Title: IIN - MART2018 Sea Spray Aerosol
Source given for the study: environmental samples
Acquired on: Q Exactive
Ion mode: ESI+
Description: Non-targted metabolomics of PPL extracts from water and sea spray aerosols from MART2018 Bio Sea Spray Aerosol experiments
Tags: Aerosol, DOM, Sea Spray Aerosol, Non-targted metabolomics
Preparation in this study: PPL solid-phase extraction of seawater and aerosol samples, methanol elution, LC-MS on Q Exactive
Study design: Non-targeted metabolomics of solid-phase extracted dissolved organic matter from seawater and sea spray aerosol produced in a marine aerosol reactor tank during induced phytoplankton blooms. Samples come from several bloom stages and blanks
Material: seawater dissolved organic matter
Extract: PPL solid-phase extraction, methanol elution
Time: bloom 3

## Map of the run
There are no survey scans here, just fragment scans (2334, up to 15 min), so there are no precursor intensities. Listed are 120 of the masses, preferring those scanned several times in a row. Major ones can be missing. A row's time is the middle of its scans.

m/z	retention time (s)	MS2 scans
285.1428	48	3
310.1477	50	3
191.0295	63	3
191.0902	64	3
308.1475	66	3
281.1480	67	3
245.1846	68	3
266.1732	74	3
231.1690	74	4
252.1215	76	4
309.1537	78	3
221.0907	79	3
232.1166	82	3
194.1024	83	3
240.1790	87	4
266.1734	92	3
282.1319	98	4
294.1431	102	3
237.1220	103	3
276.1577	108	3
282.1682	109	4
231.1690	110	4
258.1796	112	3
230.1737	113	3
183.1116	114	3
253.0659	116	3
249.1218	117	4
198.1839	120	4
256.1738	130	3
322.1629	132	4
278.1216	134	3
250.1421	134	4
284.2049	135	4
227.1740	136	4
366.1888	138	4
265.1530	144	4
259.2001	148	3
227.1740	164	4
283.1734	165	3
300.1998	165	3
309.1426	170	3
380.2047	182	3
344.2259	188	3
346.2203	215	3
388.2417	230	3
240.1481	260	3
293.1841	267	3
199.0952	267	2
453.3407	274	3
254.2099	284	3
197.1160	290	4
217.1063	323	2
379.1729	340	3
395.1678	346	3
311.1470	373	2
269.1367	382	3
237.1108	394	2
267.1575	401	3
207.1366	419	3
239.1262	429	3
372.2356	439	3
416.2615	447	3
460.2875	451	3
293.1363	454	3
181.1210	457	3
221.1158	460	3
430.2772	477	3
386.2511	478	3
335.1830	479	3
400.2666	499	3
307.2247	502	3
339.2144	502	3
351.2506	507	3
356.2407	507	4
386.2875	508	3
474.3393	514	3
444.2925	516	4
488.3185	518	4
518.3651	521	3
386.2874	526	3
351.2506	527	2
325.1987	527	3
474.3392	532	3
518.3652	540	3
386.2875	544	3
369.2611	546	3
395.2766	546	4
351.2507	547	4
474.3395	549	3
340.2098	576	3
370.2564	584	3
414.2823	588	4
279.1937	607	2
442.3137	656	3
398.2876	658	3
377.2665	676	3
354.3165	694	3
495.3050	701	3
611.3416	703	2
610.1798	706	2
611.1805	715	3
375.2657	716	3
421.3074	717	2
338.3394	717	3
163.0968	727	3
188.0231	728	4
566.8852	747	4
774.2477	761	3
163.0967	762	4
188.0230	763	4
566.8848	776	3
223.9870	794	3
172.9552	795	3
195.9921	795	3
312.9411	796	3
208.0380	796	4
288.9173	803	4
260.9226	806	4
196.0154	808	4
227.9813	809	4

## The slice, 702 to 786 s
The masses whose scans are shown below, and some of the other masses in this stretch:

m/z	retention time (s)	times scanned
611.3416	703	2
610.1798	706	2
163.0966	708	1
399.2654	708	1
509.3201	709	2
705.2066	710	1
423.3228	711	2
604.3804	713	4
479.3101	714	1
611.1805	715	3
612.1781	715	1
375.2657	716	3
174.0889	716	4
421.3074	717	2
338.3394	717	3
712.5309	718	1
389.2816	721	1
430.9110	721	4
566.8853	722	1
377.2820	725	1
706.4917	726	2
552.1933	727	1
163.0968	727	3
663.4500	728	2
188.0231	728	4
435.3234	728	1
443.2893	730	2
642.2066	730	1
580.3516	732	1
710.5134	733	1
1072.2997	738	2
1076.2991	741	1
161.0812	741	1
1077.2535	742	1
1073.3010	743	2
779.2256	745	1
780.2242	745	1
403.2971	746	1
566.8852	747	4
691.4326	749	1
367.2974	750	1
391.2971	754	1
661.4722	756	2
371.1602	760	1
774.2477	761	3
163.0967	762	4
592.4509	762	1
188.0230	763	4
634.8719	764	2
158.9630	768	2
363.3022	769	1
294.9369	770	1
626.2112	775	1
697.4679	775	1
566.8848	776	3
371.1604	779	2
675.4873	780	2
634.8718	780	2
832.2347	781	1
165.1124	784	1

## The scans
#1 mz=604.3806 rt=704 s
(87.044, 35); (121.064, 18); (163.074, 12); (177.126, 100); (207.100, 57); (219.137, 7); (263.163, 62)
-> [M+NH4]+ of C34H50O8, probably Cc1cc(CCC(=O)OCCOCCOCCOC(=O)CCc2cc(C)c(O)c(C(C)(C)C)c2)cc(C(C)(C)C)c1O. (p = 0.85). Likely class: Benzene and substituted derivatives.
Fragment ions:
- 263.163: C16H23O3+ (piece *CCOC(=O)CCc1cc(C)c(O)c(C(C)(C)C)c1)
- 219.137: C14H19O2+ (piece *C(=O)CCc1cc(C)c(O)c(C(C)(C)C)c1)
- 207.100: C12H15O3+
- 177.126: C12H17O+ (piece *Cc1cc(C)c(O)c(C(C)(C)C)c1)
- 163.074: C10H11O2+
- 121.064: C8H9O+
- 87.044: C4H7O2+
Possible structures for C34H50O8 [M+NH4]+ (probability):
- Cc1cc(CCC(=O)OCCOCCOCCOC(=O)CCc2cc(C)c(O)c(C(C)(C)C)c2)cc(C(C)(C)C)c1O (0.85)
- other (0.15)

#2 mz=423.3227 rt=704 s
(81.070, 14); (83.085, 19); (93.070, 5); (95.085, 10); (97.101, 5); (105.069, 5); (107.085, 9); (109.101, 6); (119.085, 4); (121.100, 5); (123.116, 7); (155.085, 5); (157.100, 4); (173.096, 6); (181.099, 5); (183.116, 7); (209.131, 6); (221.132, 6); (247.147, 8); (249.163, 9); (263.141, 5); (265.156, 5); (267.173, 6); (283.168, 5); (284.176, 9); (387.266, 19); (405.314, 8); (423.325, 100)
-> Best ion formula, uncertain: C29H43O2+. (p = 0.84).
Fragment ions:
- 423.325: C29H43O2+ (precursor)
- 284.176: C19H24O2+•
- 283.168: C19H23O2+
- 267.173: C19H23O+
- 265.156: C19H21O+
- 249.163: C19H21+
- 221.132: C17H17+
- 209.131: C16H17+
- 183.116: C14H15+
- 173.096: C12H13O+
- 157.100: C12H13+
- 155.085: C12H11+
- 123.116: C9H15+
- 121.100: C9H13+
- 119.085: C9H11+
- 109.101: C8H13+
- 107.085: C8H11+
- 105.069: C8H9+
- 97.101: C7H13+
- 95.085: C7H11+
- 93.070: C7H9+
- 83.085: C6H11+
- 81.070: C6H9+

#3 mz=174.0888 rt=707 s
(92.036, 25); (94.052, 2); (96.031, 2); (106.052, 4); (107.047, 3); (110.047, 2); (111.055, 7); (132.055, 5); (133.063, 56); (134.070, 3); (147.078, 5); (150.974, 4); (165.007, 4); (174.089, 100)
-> Fragments with one fitting formula: 132.055 C7H6N3+.

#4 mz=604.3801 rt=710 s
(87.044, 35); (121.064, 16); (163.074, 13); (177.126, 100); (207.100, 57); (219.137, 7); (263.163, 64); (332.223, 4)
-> [M+NH4]+ of C34H50O8, probably Cc1cc(CCC(=O)OCCOCCOCCOC(=O)CCc2cc(C)c(O)c(C(C)(C)C)c2)cc(C(C)(C)C)c1O. (p = 0.85). Likely class: Benzene and substituted derivatives.
Fragment ions:
- 263.163: C16H23O3+ (piece *CCOC(=O)CCc1cc(C)c(O)c(C(C)(C)C)c1)
- 219.137: C14H19O2+ (piece *C(=O)CCc1cc(C)c(O)c(C(C)(C)C)c1)
- 207.100: C12H15O3+
- 177.126: C12H17O+ (piece *Cc1cc(C)c(O)c(C(C)(C)C)c1)
- 163.074: C10H11O2+
- 121.064: C8H9O+
- 87.044: C4H7O2+
Possible structures for C34H50O8 [M+NH4]+ (probability):
- Cc1cc(CCC(=O)OCCOCCOCCOC(=O)CCc2cc(C)c(O)c(C(C)(C)C)c2)cc(C(C)(C)C)c1O (0.85)
- other (0.15)

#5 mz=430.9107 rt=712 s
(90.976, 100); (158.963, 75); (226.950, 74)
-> Reads as salt cluster ion. (p = 0.84)

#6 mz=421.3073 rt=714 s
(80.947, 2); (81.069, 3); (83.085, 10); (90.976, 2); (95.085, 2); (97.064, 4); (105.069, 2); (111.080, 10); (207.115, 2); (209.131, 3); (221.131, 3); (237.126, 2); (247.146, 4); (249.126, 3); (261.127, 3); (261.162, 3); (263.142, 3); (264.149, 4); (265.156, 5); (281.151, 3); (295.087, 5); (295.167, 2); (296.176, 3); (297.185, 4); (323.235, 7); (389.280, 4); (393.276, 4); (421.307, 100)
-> Mass differences fit C2H4 to 393.276, CH4O to 389.280. Formula candidates: C29H41O2+, score 0.81. If C29H41O2+: fragments: 393.276 C27H37O2+, 389.280 C28H37O+, 323.235 C23H31O+, 295.167 C20H23O2+, 281.151 C19H21O2+, 265.156 C19H21O+, 263.142 C19H19O+, 261.162 C20H21+, 249.126 C18H17O+, 247.146 C19H19+, 237.126 C17H17O+, 221.131 C17H17+, 209.131 C16H17+, 207.115 C16H15+, 111.080 C7H11O+, 105.069 C8H9+, 97.064 C6H9O+, 95.085 C7H11+, 83.085 C6H11+, 81.069 C6H9+.

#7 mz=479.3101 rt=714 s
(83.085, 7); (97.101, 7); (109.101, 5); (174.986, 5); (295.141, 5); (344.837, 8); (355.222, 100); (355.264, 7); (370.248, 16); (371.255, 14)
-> Formula candidates: C24H48O7P+, score 0.67; C29H44NaO4+, score 0.11. Top candidate: [M+H]+ of C24H47O7P. If C24H48O7P+: peaks explained: 371.255 C24H35O3+, 355.222 C16H36O6P+, 109.101 C8H13+, 97.101 C7H13+, 83.085 C6H11+.

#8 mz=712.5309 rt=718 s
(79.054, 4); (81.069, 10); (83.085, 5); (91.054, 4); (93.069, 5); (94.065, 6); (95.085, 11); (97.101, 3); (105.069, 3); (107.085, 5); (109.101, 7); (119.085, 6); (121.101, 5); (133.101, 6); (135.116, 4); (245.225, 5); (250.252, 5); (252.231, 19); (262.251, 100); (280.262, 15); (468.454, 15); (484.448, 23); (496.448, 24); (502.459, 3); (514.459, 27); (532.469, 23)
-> Likely the lipid HexCer 34:3;O3 (C40H73NO9, [M+H]+). (p = 0.85).
Fragment ions:
- 532.469: C34H62NO3+
- 514.459: C34H60NO2+
- 484.448: C33H58NO+
- 468.454: C33H58N+
- 280.262: C18H34NO+
- 262.251: C18H32N+
- 252.231: C16H30NO+
- 250.252: C17H32N+
- 245.225: C18H29+
- 133.101: C10H13+
- 121.101: C9H13+
- 119.085: C9H11+
- 109.101: C8H13+
- 107.085: C8H11+
- 95.085: C7H11+
- 94.065: C6H8N+
- 93.069: C7H9+
- 91.054: C7H7+
- 83.085: C6H11+
- 81.069: C6H9+
- 79.054: C6H7+

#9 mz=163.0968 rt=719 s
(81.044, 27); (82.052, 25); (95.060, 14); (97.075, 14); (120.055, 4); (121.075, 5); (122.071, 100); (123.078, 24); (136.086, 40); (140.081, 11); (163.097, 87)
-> The ion is C8H11N4+. (p = 1.00).
Fragment ions:
- 163.097: C8H11N4+ (precursor)
- 136.086: C7H10N3+ (HCN lost)
- 123.078: C6H9N3+•
- 122.071: C6H8N3+ (C2H3N lost)
- 121.075: C7H9N2+ (CH2N2 lost)
- 97.075: C5H9N2+ (C3H2N2 lost)
- 95.060: C5H7N2+ (C3H4N2 lost)
- 81.044: C4H5N2+ (C4H6N2 lost)

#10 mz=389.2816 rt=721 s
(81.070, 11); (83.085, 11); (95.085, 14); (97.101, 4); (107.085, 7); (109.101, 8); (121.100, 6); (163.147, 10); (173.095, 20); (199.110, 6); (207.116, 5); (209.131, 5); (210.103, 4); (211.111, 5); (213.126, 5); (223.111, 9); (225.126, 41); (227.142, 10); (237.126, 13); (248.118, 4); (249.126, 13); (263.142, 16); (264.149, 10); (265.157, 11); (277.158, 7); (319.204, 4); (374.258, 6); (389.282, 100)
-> The ion is best explained as C28H37O+.
Fragment ions:
- 389.282: C28H37O+ (precursor)
- 374.258: C27H34O+•
- 319.204: C23H27O+ (C5H10 lost)
- 277.158: C20H21O+
- 265.157: C19H21O+
- 264.149: C19H20O+•
- 263.142: C19H19O+
- 249.126: C18H17O+
- 237.126: C17H17O+
- 227.142: C16H19O+
- 225.126: C16H17O+
- 223.111: C16H15O+
- 213.126: C15H17O+
- 211.111: C15H15O+
- 209.131: C16H17+
- 207.116: C16H15+
- 199.110: C14H15O+
- 173.095: C12H13O+
- 163.147: C12H19+
- 121.100: C9H13+
- 109.101: C8H13+
- 107.085: C8H11+
- 97.101: C7H13+
- 95.085: C7H11+
- 83.085: C6H11+
- 81.070: C6H9+

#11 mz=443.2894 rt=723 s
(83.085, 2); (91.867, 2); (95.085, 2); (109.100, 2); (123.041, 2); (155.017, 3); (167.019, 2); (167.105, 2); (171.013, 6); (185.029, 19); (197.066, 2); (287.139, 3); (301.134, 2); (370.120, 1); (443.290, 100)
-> Fragments with one fitting formula: 109.100 C8H13+, 95.085 C7H11+, 83.085 C6H11+.

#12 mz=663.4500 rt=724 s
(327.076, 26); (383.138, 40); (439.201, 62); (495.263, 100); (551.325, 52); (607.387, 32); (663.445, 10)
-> Neutral formula C42H63O4P ([M+H]+); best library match Tris(2,4-di-tert-butylphenyl)phosphate, SMILES C(C)(C)(C)c1cc(C(C)(C)C)ccc1OP(=O)(Oc1ccc(C(C)(C)C)cc1C(C)(C)C)Oc1ccc(C(C)(C)C)cc1C(C)(C)C. Class: Organic acids and derivatives > Organic phosphoric acids and derivatives.
Fragment ions:
- 663.445: C42H64O4P+ (precursor)
- 607.387: C38H56O4P+ (C4H8 lost)
- 551.325: C34H48O4P+
- 495.263: C30H40O4P+
- 439.201: C26H32O4P+
- 383.138: C22H24O4P+

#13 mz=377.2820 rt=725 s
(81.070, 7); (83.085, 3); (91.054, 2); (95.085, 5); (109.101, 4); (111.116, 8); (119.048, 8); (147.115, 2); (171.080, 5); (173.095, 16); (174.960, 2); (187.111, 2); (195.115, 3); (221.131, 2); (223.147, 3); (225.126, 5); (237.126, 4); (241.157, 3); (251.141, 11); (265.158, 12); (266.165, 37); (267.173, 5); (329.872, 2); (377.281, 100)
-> The ion is C27H37O+. (p = 1.00). Likely class: Steroids and steroid derivatives.
Fragment ions:
- 377.281: C27H37O+ (precursor)
- 267.173: C19H23O+
- 266.165: C19H22O+•
- 265.158: C19H21O+
- 251.141: C18H19O+
- 241.157: C17H21O+
- 237.126: C17H17O+
- 225.126: C16H17O+
- 223.147: C17H19+
- 221.131: C17H17+
- 195.115: C15H15+
- 187.111: C13H15O+
- 173.095: C12H13O+
- 171.080: C12H11O+
- 147.115: C11H15+
- 119.048: C8H7O+
- 111.116: C8H15+
- 109.101: C8H13+
- 95.085: C7H11+
- 91.054: C7H7+
- 83.085: C6H11+
- 81.070: C6H9+

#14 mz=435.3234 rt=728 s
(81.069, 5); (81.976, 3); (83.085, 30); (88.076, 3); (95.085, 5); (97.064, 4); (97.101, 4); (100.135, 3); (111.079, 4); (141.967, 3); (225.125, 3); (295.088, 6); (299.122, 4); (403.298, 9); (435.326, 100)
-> Mass differences fit CH4O to 403.298. Formula candidates: C30H43O2+, score 0.61. If C30H43O2+: fragments: 403.298 C29H39O+, 111.079 C7H11O+, 97.101 C7H13+, 97.064 C6H9O+, 95.085 C7H11+, 83.085 C6H11+, 81.069 C6H9+.

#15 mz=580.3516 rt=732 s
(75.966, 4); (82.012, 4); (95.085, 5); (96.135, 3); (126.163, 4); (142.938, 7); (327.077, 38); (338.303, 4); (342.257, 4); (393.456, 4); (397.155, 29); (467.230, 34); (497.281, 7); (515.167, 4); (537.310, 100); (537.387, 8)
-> Formula candidates: C35H51NO4P+, score 0.31.

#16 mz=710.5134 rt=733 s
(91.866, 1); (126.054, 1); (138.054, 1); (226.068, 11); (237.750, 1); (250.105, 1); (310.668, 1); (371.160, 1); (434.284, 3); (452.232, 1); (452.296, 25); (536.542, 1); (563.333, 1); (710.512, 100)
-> Formula candidates: C38H73NNaO9+, score 0.41.

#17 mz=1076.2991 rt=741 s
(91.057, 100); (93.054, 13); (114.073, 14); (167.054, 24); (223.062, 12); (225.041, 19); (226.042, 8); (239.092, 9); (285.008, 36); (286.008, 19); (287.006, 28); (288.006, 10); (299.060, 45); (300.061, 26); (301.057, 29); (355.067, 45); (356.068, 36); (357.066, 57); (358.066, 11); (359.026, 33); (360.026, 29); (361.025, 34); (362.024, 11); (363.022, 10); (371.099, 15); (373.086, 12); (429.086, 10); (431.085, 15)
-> Fragments with one fitting formula: 93.054 C3H9O3+.

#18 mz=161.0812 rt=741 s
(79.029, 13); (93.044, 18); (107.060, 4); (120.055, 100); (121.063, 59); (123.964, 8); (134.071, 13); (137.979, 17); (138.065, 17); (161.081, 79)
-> The ion is C8H9N4+. (p = 1.00).
Fragment ions:
- 161.081: C8H9N4+ (precursor)
- 134.071: C7H8N3+ (HCN lost)
- 121.063: C6H7N3+•
- 120.055: C6H6N3+ (C2H3N lost)
- 93.044: C5H5N2+ (C3H4N2 lost)
- 79.029: C4H3N2+ (C4H6N2 lost)

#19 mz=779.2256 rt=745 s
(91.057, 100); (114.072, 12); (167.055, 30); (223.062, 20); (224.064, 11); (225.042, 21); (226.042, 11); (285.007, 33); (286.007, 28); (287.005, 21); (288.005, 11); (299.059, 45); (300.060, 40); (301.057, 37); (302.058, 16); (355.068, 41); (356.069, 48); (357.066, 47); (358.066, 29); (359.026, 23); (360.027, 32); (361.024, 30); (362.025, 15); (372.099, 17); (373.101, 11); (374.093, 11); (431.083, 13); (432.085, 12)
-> Not annotated.

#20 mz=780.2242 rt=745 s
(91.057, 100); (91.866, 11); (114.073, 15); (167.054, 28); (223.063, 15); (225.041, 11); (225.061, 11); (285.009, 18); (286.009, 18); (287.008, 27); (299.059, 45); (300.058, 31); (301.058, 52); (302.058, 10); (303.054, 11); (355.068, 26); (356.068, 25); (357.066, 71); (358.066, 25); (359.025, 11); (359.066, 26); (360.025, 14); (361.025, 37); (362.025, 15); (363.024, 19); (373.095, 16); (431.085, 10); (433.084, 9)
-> No annotation.

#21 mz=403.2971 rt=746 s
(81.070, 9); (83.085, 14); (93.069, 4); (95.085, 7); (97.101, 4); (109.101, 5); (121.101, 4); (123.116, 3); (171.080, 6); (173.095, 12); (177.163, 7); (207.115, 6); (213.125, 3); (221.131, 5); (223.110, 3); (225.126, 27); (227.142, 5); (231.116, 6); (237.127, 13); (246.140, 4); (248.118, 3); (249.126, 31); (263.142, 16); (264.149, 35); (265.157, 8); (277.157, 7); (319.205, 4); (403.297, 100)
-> Formula candidates: C29H39O+, score 0.88. If C29H39O+: peaks explained: 277.157 C20H21O+, 265.157 C19H21O+, 263.142 C19H19O+, 249.126 C18H17O+, 237.127 C17H17O+, 231.116 C18H15+, 227.142 C16H19O+, 225.126 C16H17O+, 223.110 C16H15O+, 221.131 C17H17+, 213.125 C15H17O+, 207.115 C16H15+, 177.163 C13H21+, 173.095 C12H13O+, 171.080 C12H11O+, 123.116 C9H15+, 121.101 C9H13+, 109.101 C8H13+, 97.101 C7H13+, 95.085 C7H11+, 93.069 C7H9+, 83.085 C6H11+, 81.070 C6H9+.

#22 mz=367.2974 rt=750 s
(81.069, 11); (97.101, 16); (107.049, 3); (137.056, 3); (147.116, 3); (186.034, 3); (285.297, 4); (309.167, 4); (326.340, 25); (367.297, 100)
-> Fragments with one fitting formula: 147.116 C11H15+, 107.049 C7H7O+, 97.101 C7H13+, 81.069 C6H9+.

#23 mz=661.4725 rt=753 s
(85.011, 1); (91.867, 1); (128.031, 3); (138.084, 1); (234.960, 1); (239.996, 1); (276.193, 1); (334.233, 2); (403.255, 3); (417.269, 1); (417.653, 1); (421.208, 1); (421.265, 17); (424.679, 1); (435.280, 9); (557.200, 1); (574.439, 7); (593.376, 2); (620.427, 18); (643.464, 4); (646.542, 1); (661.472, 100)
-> The ion is C36H66N2NaO7+. (p = 1.00). Likely class: Carboxylic acids and derivatives.
Fragment ions:
- 661.472: C36H66N2NaO7+ (precursor)
- 574.439: C33H61NNaO5+ (C3H5NO2 lost)
- 435.280: C22H40N2NaO5+
- 421.265: C21H38N2NaO5+
- 417.269: C22H38N2NaO4+
- 403.255: C21H36N2NaO4+
- 334.233: C18H33NNaO3+
- 276.193: C15H27NNaO2+
- 128.031: C3H7NNaO3+

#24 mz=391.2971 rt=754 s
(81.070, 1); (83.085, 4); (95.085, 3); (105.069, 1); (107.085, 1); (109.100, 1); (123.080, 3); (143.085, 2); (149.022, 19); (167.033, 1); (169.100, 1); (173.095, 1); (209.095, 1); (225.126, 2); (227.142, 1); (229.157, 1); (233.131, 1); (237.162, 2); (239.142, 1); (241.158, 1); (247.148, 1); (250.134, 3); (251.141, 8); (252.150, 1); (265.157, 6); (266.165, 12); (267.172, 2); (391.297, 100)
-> Fragments with one fitting formula: 143.085 C11H11+, 123.080 C8H11O+, 95.085 C7H11+, 83.085 C6H11+, 81.070 C6H9+.

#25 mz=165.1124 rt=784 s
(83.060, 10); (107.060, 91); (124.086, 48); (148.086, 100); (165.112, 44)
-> The ion is C8H13N4+. (p = 1.00).
Fragment ions:
- 165.112: C8H13N4+ (precursor)
- 148.086: C8H10N3+ (NH3 lost)
- 124.086: C6H10N3+ (C2H3N lost)
- 107.060: C6H7N2+ (C2H6N2 lost)
- 83.060: C4H7N2+ (C4H6N2 lost)

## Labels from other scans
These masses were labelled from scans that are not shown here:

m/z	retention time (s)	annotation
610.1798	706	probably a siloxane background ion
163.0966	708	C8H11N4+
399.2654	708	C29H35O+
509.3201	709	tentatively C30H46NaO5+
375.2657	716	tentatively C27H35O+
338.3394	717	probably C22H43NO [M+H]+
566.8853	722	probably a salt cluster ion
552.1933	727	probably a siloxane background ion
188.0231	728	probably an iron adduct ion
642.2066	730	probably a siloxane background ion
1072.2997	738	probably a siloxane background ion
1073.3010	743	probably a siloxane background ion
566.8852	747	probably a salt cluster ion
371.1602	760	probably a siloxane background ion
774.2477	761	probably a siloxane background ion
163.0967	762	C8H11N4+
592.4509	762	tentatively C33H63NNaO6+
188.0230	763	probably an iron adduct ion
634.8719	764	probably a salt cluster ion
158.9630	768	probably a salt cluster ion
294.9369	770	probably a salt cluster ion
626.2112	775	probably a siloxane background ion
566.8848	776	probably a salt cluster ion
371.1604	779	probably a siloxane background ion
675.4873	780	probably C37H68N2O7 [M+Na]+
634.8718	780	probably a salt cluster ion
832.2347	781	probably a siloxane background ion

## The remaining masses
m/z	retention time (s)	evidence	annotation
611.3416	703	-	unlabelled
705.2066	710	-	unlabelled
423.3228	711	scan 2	tentatively C29H43O2+
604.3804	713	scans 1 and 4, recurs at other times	likely Cc1cc(CCC(=O)OCCOCCOCCOC(=O)CCc2cc(C)c(O)c(C(C)(C)C)c2)cc(C(C)(C)C)c1O, C34H50O8 [M+NH4]+, usually a lab contaminant (perhaps background, or a peak's tail)
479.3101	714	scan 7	unlabelled
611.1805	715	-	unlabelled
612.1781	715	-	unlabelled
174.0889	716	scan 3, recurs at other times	unlabelled (perhaps background, or a peak's tail)
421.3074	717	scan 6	unlabelled
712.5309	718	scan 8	likely HexCer 34:3;O3, C40H73NO9 [M+H]+
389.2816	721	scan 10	C28H37O+
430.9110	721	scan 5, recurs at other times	probably a salt cluster ion (perhaps background, or a peak's tail)
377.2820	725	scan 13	C27H37O+
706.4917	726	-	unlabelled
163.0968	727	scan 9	C8H11N4+
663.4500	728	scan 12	putatively Tris(2,4-di-tert-butylphenyl)phosphate, C42H63O4P [M+H]+, usually a lab contaminant
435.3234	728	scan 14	unlabelled
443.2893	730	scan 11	unlabelled
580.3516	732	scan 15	unlabelled
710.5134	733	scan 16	unlabelled
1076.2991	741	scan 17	unlabelled
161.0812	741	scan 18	C8H9N4+
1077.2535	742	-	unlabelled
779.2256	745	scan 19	unlabelled
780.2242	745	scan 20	unlabelled
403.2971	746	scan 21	unlabelled
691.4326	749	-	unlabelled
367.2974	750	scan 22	unlabelled
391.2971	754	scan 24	unlabelled
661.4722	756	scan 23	C36H66N2NaO7+
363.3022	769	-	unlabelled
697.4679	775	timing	probably [M+2Na-H]+ of the molecule that gives 675.4873 (C37H68N2O7)
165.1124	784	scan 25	C8H13N4+

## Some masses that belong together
- At 780 s, 2 masses probably come from one molecule, C37H68N2O7: 675.4873 [M+Na]+ and 697.4679 [M+2Na-H]+.